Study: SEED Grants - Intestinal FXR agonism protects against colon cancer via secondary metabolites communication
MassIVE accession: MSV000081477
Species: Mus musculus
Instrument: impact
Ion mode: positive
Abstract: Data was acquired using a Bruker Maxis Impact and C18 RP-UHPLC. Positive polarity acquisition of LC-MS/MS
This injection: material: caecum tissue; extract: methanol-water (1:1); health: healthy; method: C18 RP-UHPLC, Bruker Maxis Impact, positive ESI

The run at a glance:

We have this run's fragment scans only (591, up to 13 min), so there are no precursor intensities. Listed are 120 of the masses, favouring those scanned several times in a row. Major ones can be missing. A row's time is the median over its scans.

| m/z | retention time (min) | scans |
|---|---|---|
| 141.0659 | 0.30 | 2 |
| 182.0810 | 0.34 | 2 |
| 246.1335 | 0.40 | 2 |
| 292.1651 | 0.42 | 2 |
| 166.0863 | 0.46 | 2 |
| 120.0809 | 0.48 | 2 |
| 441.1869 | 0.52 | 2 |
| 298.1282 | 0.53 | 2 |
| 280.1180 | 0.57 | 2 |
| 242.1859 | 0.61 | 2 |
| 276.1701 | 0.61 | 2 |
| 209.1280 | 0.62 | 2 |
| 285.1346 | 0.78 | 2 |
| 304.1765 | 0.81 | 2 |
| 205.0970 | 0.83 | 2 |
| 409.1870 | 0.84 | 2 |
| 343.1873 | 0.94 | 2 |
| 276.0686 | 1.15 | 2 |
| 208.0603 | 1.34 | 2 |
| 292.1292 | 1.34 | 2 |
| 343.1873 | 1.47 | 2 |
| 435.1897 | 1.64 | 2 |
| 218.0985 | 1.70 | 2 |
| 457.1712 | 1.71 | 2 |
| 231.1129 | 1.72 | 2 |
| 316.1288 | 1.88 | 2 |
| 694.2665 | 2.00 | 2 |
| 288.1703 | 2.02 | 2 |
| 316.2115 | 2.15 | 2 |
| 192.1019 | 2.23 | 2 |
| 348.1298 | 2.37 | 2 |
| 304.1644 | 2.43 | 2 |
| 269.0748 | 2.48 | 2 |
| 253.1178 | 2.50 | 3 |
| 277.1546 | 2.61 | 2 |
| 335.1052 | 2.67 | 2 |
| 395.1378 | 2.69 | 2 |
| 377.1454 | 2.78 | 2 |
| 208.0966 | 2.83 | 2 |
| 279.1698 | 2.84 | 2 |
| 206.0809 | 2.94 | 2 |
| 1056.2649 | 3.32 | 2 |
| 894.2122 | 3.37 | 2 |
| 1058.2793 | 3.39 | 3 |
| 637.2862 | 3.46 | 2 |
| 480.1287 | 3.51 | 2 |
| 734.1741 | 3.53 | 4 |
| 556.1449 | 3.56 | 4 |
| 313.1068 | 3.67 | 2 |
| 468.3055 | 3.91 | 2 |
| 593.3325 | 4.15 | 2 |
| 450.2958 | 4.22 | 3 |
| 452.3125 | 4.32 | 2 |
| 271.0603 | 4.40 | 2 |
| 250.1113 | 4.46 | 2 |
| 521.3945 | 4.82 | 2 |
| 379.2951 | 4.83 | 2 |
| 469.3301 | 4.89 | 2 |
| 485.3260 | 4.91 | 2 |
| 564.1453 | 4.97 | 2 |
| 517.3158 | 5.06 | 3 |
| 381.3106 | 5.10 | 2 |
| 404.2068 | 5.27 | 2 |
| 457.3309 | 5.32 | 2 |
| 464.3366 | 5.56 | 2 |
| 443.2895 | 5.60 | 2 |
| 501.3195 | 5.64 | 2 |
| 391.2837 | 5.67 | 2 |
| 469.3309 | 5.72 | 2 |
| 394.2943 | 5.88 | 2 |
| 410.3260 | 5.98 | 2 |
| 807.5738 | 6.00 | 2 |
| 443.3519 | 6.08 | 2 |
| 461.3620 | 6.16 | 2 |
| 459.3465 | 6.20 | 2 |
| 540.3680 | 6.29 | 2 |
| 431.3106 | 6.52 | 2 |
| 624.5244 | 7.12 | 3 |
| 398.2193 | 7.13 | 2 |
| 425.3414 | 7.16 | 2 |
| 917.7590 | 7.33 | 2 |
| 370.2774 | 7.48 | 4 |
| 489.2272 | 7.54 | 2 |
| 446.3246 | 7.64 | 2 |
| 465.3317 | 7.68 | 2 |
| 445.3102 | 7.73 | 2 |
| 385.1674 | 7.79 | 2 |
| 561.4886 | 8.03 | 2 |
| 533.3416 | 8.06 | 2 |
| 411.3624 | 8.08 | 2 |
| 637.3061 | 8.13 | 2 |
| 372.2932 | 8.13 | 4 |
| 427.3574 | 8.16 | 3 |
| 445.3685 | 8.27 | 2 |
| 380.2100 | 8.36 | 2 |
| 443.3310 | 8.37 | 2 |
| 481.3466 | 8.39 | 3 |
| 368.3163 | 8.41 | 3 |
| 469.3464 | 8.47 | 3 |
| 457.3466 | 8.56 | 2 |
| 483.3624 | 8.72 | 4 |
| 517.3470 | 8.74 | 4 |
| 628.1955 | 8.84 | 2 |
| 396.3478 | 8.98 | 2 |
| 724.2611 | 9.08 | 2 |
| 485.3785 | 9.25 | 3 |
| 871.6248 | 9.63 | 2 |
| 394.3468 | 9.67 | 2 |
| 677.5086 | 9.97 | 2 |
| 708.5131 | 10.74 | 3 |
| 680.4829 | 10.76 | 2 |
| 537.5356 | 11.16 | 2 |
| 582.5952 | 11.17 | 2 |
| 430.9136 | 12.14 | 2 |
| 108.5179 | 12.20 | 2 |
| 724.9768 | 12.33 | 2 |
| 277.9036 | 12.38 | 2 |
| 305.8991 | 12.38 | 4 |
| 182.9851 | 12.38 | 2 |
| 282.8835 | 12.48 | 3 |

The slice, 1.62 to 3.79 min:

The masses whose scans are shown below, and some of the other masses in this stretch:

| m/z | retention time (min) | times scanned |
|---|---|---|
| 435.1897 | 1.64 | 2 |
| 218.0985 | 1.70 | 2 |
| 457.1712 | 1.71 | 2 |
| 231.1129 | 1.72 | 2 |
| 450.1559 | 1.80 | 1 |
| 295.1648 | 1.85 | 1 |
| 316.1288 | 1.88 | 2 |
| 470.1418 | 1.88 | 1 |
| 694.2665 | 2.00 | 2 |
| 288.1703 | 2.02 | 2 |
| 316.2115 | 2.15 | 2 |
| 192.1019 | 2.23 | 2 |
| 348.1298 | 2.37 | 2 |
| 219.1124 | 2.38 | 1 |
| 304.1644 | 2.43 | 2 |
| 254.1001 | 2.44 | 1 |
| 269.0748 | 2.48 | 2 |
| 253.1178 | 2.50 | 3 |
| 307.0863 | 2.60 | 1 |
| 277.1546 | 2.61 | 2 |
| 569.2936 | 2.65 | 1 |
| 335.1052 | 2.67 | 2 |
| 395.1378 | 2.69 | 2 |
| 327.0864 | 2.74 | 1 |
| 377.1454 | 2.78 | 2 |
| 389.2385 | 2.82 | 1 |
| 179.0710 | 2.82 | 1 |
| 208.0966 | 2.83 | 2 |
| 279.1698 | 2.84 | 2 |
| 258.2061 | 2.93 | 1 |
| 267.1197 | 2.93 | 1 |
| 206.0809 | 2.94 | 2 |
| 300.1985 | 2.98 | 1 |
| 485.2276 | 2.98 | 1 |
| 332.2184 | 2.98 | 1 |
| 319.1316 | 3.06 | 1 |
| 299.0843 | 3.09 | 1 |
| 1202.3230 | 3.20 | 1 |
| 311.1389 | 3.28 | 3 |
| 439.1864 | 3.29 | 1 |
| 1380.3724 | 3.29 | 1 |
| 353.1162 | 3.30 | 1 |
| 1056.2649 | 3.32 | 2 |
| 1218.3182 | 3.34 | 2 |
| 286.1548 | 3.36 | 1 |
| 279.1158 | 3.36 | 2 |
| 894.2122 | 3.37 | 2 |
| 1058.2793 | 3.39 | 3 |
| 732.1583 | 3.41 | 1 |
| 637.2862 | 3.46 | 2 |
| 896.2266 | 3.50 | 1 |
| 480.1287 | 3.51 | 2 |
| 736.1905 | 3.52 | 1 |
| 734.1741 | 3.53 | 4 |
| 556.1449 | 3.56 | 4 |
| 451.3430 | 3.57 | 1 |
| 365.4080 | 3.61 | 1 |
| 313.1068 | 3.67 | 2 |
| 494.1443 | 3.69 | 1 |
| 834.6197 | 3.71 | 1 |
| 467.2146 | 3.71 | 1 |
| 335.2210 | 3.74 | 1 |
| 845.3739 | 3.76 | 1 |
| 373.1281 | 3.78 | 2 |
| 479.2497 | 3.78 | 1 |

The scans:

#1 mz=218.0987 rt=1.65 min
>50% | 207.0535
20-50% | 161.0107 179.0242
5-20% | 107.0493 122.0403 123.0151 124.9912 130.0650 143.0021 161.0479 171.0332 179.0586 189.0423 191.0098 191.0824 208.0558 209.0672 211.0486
Low-mass fragments fit 130.0650 C9H8N+. No confident formula. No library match.

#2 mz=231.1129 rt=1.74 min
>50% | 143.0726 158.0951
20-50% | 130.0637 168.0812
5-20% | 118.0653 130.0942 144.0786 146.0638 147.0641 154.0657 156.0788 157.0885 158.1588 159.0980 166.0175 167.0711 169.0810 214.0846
Best ion formula, uncertain: C13H15N2O2+. A better scan would help confirm this.

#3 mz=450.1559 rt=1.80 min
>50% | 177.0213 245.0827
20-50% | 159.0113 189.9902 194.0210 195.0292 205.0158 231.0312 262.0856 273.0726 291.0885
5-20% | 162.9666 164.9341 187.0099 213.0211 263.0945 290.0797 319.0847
Ranked ion formulas (unconfirmed): C20H29NNaO7S+ 0.08. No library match.

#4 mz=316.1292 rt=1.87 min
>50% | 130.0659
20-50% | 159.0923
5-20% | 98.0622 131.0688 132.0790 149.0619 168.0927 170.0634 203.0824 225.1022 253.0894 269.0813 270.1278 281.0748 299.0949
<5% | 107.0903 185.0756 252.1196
Ion C16H18N3O4+, likely [M+H]+ of C16H17N3O4; structure open. Confidence 0.79.
Annotated peaks: m/z 225.1022 C14H13N2O+ (C2H5NO3 lost); m/z 203.0824 C11H11N2O2+; m/z 159.0923 C10H11N2+; m/z 130.0659 C9H8N+

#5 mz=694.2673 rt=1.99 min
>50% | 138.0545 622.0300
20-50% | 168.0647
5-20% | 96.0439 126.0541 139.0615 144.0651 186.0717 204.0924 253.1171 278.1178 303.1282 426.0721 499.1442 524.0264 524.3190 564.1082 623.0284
Low-mass fragments fit 144.0651 C6H10NO3+, 139.0615 C5H7N4O+, 138.0545 C7H8NO2+, 96.0439 C5H6NO+. No confident formula. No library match.

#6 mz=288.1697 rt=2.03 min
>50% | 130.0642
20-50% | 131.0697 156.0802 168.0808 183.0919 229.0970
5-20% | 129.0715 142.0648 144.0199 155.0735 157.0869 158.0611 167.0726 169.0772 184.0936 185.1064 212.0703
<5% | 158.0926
Best ion formula, uncertain: C16H22N3O2+. Confidence 0.62.
Annotated peaks: m/z 229.0970 C13H13N2O2+ (C3H9N lost); m/z 185.1064 C12H13N2+; m/z 183.0919 C12H11N2+; m/z 168.0808 C12H10N+; m/z 167.0726 C12H9N+•; m/z 156.0802 C11H10N+; m/z 155.0735 C11H9N+•; m/z 142.0648 C10H8N+; m/z 130.0642 C9H8N+

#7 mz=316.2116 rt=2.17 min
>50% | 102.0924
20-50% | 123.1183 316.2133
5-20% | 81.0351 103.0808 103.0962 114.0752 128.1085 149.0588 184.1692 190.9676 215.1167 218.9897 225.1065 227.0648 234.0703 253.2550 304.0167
Composition C16H30NO5+; not identified further. A better scan would help confirm this.

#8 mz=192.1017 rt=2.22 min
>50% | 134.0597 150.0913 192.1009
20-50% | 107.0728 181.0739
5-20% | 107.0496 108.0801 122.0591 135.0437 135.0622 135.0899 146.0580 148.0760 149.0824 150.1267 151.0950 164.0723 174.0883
Composition C11H14NO2+; not identified further. A better scan would help confirm this. Confidence 0.98.
Annotated peaks: m/z 192.1009 C11H14NO2+ precursor; m/z 150.0913 C9H12NO+ (C2H2O lost); m/z 148.0760 C9H10NO+ (C2H4O lost); m/z 135.0437 C8H7O2+ (C3H7N lost); m/z 134.0597 C8H8NO+ (C3H6O lost); m/z 122.0591 C7H8NO+ (C4H6O lost); m/z 108.0801 C7H10N+ (C4H4O2 lost); m/z 107.0728 C7H9N+•; m/z 107.0496 C7H7O+ (C4H7NO lost)

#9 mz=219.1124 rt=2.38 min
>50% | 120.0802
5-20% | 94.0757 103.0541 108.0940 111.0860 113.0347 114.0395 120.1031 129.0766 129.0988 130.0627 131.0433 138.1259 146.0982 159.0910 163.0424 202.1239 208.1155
Ion C12H15N2O2+, likely [M+H]+ of C12H14N2O2; structure open. Confidence 0.86.
Annotated peaks: m/z 159.0910 C10H11N2+ (C2H4O2 lost); m/z 120.0802 C8H10N+ (C4H5NO2 lost); m/z 113.0347 C4H5N2O2+; m/z 103.0541 C8H7+

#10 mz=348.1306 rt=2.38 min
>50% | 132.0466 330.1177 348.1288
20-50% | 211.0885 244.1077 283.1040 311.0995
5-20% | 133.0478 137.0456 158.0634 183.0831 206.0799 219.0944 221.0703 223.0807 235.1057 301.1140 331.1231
Low-mass fragments fit 137.0456 C5H5N4O+. No confident formula. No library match.

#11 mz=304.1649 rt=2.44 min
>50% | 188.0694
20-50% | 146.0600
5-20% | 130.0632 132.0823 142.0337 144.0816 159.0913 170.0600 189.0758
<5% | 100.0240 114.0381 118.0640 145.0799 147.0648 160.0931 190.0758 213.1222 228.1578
Composition C16H22N3O3+; not identified further. A better scan would help confirm this.

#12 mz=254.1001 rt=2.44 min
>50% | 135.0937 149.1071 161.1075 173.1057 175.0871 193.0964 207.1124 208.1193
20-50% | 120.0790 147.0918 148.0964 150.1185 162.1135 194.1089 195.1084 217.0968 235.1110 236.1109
Low-mass fragments fit 161.1075 C10H13N2+, 149.1071 C9H13N2+, 148.0964 C6H14NO3+, 147.0918 C9H11N2+. No confident formula. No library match.

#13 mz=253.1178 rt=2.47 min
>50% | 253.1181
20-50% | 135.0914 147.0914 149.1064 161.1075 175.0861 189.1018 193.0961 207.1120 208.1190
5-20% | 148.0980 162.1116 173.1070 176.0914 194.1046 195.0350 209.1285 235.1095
[M+H]+ of C12H16N2O4; best candidate, uncertain: 3-ethyl-2,5-pyrazinedipropanoic acid, CCc1nc(CCC(=O)O)cnc1CCC(=O)O. Confidence 0.56.
Ranked candidates for C12H16N2O4 [M+H]+: 3-ethyl-2,5-pyrazinedipropanoic acid, CCc1nc(CCC(=O)O)cnc1CCC(=O)O: 56%; Cc1nc(CCC(=O)O)c(C)nc1CCC(=O)O: 11%; not listed: 33%
Annotated peaks: m/z 253.1181 C12H17N2O4+ precursor; m/z 209.1285 C11H17N2O2+ (CO2 lost); m/z 207.1120 C11H15N2O2+ (CH2O2 lost); m/z 194.1046 C10H14N2O2+•; m/z 193.0961 C10H13N2O2+ (C2H4O2 lost); m/z 189.1018 C11H13N2O+ (CH2O2 + H2O lost); m/z 175.0861 C10H11N2O+ (C2H6O3 lost); m/z 173.1070 C11H13N2+ (CH4O4 lost); m/z 161.1075 C10H13N2+ (C2H4O4 lost); m/z 149.1064 C9H13N2+; m/z 147.0914 C9H11N2+; m/z 135.0914 C8H11N2+

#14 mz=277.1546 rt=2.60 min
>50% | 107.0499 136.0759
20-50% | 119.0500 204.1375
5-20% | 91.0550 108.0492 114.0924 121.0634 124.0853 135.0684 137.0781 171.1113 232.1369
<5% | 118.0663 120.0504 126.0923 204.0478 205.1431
[M+H]+ of C15H20N2O3; a weak lead is Cyclo(Tyr-Leu), CC(C)CC1NC(=O)C(Cc2ccc(O)cc2)NC1=O or something close to it. A better scan would help confirm this. Confidence 0.54.
Ranked candidates for C15H20N2O3 [M+H]+: Cyclo(Tyr-Leu), CC(C)CC1NC(=O)C(Cc2ccc(O)cc2)NC1=O: 42%; CCC(C)C1NC(=O)C(Cc2ccc(O)cc2)NC1=O: 6%; not listed: 52%
Annotated peaks: m/z 204.1375 C13H18NO+ (C2H3NO2 lost); m/z 136.0759 C8H10NO+; m/z 119.0500 C8H7O+; m/z 107.0499 C7H7O+; m/z 91.0550 C7H7+

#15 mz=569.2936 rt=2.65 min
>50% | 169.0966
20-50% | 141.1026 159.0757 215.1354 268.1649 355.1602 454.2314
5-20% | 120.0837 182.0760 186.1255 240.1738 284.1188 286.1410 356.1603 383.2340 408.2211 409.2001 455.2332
Low-mass fragments fit 159.0757 C6H11N2O3+, 141.1026 C7H13N2O+. No confident formula. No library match.

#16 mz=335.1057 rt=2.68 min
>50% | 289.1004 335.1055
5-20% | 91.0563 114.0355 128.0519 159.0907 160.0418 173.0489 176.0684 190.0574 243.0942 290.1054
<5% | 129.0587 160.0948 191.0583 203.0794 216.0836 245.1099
[M+H]+ of C16H18N2O4S; a weak lead is Penicillin G, CC1(C)SC2C(NC(=O)Cc3ccccc3)C(=O)N2C1C(=O)O or something close to it. A better scan would help confirm this. Confidence 0.54.
Annotated peaks: m/z 335.1055 C16H19N2O4S+ precursor; m/z 289.1004 C15H17N2O2S+ (CH2O2 lost); m/z 245.1099 C14H17N2S+ (C2H2O4 lost); m/z 243.0942 C14H15N2S+ (C2H4O4 lost); m/z 216.0836 C13H14NS+; m/z 160.0418 C6H10NO2S+; m/z 159.0907 C10H11N2+; m/z 128.0519 C6H10NS+

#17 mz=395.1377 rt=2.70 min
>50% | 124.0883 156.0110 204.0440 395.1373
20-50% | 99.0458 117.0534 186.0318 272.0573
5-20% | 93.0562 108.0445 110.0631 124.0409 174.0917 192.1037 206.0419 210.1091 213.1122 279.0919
Ion C17H23N4O5S+, likely [M+H]+ of C17H22N4O5S; structure open. Confidence 0.91.
Ranked candidates for C17H22N4O5S [M+H]+: Cc1cc(C)nc(NS(=O)(=O)c2ccc(NC3CC(O)C(CO)O3)cc2)n1 (in silico): 17%; not listed: 83%
Annotated peaks: m/z 395.1373 C17H23N4O5S+ precursor; m/z 272.0573 C9H12N4O4S+•; m/z 213.1122 C11H17O4+; m/z 210.1091 C6H16N3O5+; m/z 186.0318 C11H6O3+•; m/z 174.0917 C11H12NO+; m/z 156.0110 C6H6NO2S+; m/z 108.0445 C6H6NO+

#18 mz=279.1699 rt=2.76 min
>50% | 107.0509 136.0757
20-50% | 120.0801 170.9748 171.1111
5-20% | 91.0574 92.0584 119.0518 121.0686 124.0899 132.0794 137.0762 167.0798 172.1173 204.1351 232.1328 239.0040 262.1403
Ion C15H23N2O3+, likely [M+H]+ of C15H22N2O3; structure open. Some main peaks are unassigned, so the spectrum may be mixed.

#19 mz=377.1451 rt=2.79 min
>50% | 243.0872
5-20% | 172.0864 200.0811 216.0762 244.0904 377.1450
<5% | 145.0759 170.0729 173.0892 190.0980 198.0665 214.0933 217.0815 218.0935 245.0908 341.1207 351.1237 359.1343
[M+H]+, C17H20N4O6, Cc1cc2nc3c(=O)[nH]c(=O)nc-3n(CC(O)C(O)C(O)CO)c2cc1C, Riboflavin [level 2] Stereochemistry is not determined.
Annotated peaks: m/z 377.1450 C17H21N4O6+ precursor; m/z 243.0872 C12H11N4O2+ (piece *n1c2nc(=O)[nH]c(=O)c-2nc2cc(C)c(C)cc21); m/z 216.0762 C11H10N3O2+; m/z 200.0811 C11H10N3O+; m/z 198.0665 C11H8N3O+; m/z 190.0980 C10H12N3O+; m/z 172.0864 C10H10N3+; m/z 145.0759 C9H9N2+

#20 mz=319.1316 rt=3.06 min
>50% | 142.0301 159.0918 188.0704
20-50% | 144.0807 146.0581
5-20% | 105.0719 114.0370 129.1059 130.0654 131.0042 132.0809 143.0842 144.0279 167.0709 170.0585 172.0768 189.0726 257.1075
Low-mass fragments fit 159.0918 C10H11N2+, 144.0807 C10H10N+, 132.0809 C9H10N+, 130.0654 C9H8N+. No confident formula. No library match.

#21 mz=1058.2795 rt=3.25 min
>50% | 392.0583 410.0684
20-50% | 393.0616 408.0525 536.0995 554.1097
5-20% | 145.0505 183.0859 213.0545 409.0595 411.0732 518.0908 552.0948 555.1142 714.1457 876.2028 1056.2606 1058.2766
Low-mass fragments fit 145.0505 C7H5N4+. No confident formula. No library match.

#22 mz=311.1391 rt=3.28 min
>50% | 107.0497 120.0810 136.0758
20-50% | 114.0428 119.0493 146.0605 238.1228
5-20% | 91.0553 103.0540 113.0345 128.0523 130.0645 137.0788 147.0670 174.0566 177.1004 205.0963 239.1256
[M+H]+ of C18H18N2O3; probably cyclo(L-Tyr-Phe), O=C1NC(Cc2ccc(O)cc2)C(=O)NC1Cc1ccccc1 or a near isomer. Confidence 0.73.
Annotated peaks: m/z 238.1228 C16H16NO+ (C2H3NO2 lost); m/z 205.0963 C11H13N2O2+; m/z 147.0670 C9H9NO+•; m/z 146.0605 C9H8NO+; m/z 136.0758 C8H10NO+; m/z 130.0645 C9H8N+; m/z 120.0810 C8H10N+; m/z 119.0493 C8H7O+; m/z 113.0345 C4H5N2O2+; m/z 107.0497 C7H7O+; m/z 103.0540 C8H7+

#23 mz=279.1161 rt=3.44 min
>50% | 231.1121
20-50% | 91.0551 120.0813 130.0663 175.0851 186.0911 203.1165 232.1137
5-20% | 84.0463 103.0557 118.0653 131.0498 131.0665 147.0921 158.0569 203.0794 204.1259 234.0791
Ion C14H19N2O2S+, likely [M+H]+ of C14H18N2O2S; structure open. Confidence 0.92. Likely class: Carboxylic acids and derivatives. A better scan would help confirm this.
Ranked candidates for C14H18N2O2S [M+H]+: 3-benzyl-6-(2-methylsulfanylethyl)piperazine-2,5-dione, CSCCC1NC(=O)C(Cc2ccccc2)NC1=O (in silico): 14%; not listed: 86%
Annotated peaks: m/z 231.1121 C13H15N2O2+ (CH4S lost); m/z 186.0911 C12H12NO+ (C2H7NOS lost); m/z 147.0921 C9H11N2+; m/z 131.0498 C9H7O+; m/z 120.0813 C8H10N+; m/z 118.0653 C8H8N+; m/z 91.0551 C7H7+

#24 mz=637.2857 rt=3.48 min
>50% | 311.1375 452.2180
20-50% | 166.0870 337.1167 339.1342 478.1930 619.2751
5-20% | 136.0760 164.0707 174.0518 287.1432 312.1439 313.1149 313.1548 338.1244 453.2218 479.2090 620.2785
Ion C33H41N4O9+, likely [M+H]+ of C33H40N4O9; structure open. Confidence 0.90.
Ranked candidates for C33H40N4O9 [M+H]+: CC1=C(CCC(=O)O)C(=Cc2[nH]c(CC3NC(=O)C(C(O)CO)=C3C)c(C)c2CCC(=O)O)N=C1C=C1NC(=O)C(C)=C1CCO (in silico): 6%; Cc1c(C=O)[nH]c(Cc2[nH]c3c(c2C)C(=O)C(C(=O)O)C3c2[nH]c(CC3NC(=O)C(CO)C3C)c(C)c2CCC(=O)O)c1CCO (in silico): 4%; not listed: 90%
Annotated peaks: m/z 619.2751 C33H39N4O8+ (H2O lost); m/z 478.1930 C23H30N2O9+•; m/z 452.2180 C25H30N3O5+; m/z 339.1342 C19H19N2O4+; m/z 313.1548 C18H21N2O3+; m/z 313.1149 C12H17N4O6+; m/z 287.1432 C21H19O+; m/z 166.0870 C9H12NO2+; m/z 164.0707 C9H10NO2+; m/z 136.0760 C8H10NO+

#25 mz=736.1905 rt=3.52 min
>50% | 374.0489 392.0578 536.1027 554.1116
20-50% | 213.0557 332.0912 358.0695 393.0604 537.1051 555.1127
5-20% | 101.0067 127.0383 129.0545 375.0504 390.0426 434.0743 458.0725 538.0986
Low-mass fragments fit 129.0545 C6H9O3+. No confident formula. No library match.

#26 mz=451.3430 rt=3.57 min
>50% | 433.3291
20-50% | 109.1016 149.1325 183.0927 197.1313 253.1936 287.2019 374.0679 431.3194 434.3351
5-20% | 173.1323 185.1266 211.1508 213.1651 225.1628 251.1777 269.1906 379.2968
Low-mass fragments fit 173.1323 C13H17+, 149.1325 C11H17+, 109.1016 C8H13+. No confident formula. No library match.

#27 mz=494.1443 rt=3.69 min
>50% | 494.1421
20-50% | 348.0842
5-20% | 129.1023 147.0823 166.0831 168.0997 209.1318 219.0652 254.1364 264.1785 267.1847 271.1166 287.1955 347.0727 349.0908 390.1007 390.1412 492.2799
Low-mass fragments fit 129.1023 C6H13N2O+. No confident formula. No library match.

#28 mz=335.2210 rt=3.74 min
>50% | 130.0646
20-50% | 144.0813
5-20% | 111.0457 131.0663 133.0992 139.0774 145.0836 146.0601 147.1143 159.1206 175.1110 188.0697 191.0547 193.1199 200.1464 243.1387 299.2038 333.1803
Low-mass fragments fit 130.0646 C9H8N+. No confident formula. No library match.

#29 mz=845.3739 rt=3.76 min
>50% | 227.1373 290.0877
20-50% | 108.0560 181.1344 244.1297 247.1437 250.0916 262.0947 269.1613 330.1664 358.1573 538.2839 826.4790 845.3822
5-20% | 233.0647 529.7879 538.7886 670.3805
Low-mass fragments fit 108.0560 C5H6N3+. No confident formula. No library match.

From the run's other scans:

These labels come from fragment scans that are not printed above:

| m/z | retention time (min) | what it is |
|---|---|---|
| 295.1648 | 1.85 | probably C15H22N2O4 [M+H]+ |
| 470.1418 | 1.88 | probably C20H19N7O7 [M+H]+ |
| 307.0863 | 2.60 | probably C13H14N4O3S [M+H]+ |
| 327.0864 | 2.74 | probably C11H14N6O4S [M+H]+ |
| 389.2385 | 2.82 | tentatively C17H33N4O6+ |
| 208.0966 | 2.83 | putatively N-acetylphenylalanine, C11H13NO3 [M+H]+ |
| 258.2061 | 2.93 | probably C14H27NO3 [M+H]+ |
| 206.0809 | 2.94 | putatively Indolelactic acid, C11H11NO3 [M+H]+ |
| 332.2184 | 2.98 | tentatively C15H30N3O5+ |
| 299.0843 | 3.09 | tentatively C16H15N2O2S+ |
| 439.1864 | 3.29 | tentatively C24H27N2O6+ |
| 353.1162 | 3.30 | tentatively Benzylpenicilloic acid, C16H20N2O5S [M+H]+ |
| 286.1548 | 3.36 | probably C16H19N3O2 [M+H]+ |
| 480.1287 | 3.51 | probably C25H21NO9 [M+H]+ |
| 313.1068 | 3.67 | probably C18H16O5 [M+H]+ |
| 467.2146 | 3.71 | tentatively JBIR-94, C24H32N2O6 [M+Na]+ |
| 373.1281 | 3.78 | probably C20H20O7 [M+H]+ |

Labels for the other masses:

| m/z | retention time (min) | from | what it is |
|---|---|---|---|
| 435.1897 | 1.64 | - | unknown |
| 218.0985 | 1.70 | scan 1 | unknown |
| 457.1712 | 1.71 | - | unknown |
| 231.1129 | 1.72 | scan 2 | tentatively C13H15N2O2+ |
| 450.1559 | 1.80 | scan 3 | unknown |
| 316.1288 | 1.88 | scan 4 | probably C16H17N3O4 [M+H]+ |
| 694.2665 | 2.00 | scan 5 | unknown |
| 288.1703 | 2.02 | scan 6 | tentatively C16H22N3O2+ |
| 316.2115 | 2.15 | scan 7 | probably C16H30NO5+ |
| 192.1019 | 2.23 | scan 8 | probably C11H14NO2+ |
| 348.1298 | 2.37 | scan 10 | unknown |
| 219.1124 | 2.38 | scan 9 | probably C12H14N2O2 [M+H]+ |
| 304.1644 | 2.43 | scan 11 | probably C16H22N3O3+ |
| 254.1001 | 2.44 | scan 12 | unknown |
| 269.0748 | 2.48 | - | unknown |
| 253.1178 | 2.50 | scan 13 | tentatively 3-ethyl-2,5-pyrazinedipropanoic acid, C12H16N2O4 [M+H]+ |
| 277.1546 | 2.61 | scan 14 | tentatively Cyclo(Tyr-Leu) or an isomer, C15H20N2O3 [M+H]+ |
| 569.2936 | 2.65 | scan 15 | unknown |
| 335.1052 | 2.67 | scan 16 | tentatively Penicillin G or an isomer, C16H18N2O4S [M+H]+ |
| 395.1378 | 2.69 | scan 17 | probably C17H22N4O5S [M+H]+ |
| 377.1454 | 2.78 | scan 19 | putatively Riboflavin, C17H20N4O6 [M+H]+ |
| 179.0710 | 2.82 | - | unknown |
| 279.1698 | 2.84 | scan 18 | probably C15H22N2O3 [M+H]+ (the spectrum may be mixed) |
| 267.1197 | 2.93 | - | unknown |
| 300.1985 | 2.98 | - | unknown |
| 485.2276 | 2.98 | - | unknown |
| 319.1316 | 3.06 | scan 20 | unknown |
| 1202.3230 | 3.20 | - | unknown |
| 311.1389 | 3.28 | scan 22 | likely cyclo(L-Tyr-Phe) or an isomer, C18H18N2O3 [M+H]+ |
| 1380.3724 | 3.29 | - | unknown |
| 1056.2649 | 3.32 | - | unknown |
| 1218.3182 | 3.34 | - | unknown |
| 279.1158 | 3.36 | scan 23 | probably C14H18N2O2S [M+H]+ |
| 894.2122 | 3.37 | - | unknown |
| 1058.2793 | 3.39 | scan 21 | unknown |
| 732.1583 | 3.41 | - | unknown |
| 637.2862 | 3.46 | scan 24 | probably C33H40N4O9 [M+H]+ |
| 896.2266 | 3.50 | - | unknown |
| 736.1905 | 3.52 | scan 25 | unknown |
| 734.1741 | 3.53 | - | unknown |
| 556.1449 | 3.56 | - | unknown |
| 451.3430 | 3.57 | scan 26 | unknown |
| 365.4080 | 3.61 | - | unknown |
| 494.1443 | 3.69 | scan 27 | unknown |
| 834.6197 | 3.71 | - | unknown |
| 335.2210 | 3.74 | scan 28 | unknown |
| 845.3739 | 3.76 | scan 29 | unknown |
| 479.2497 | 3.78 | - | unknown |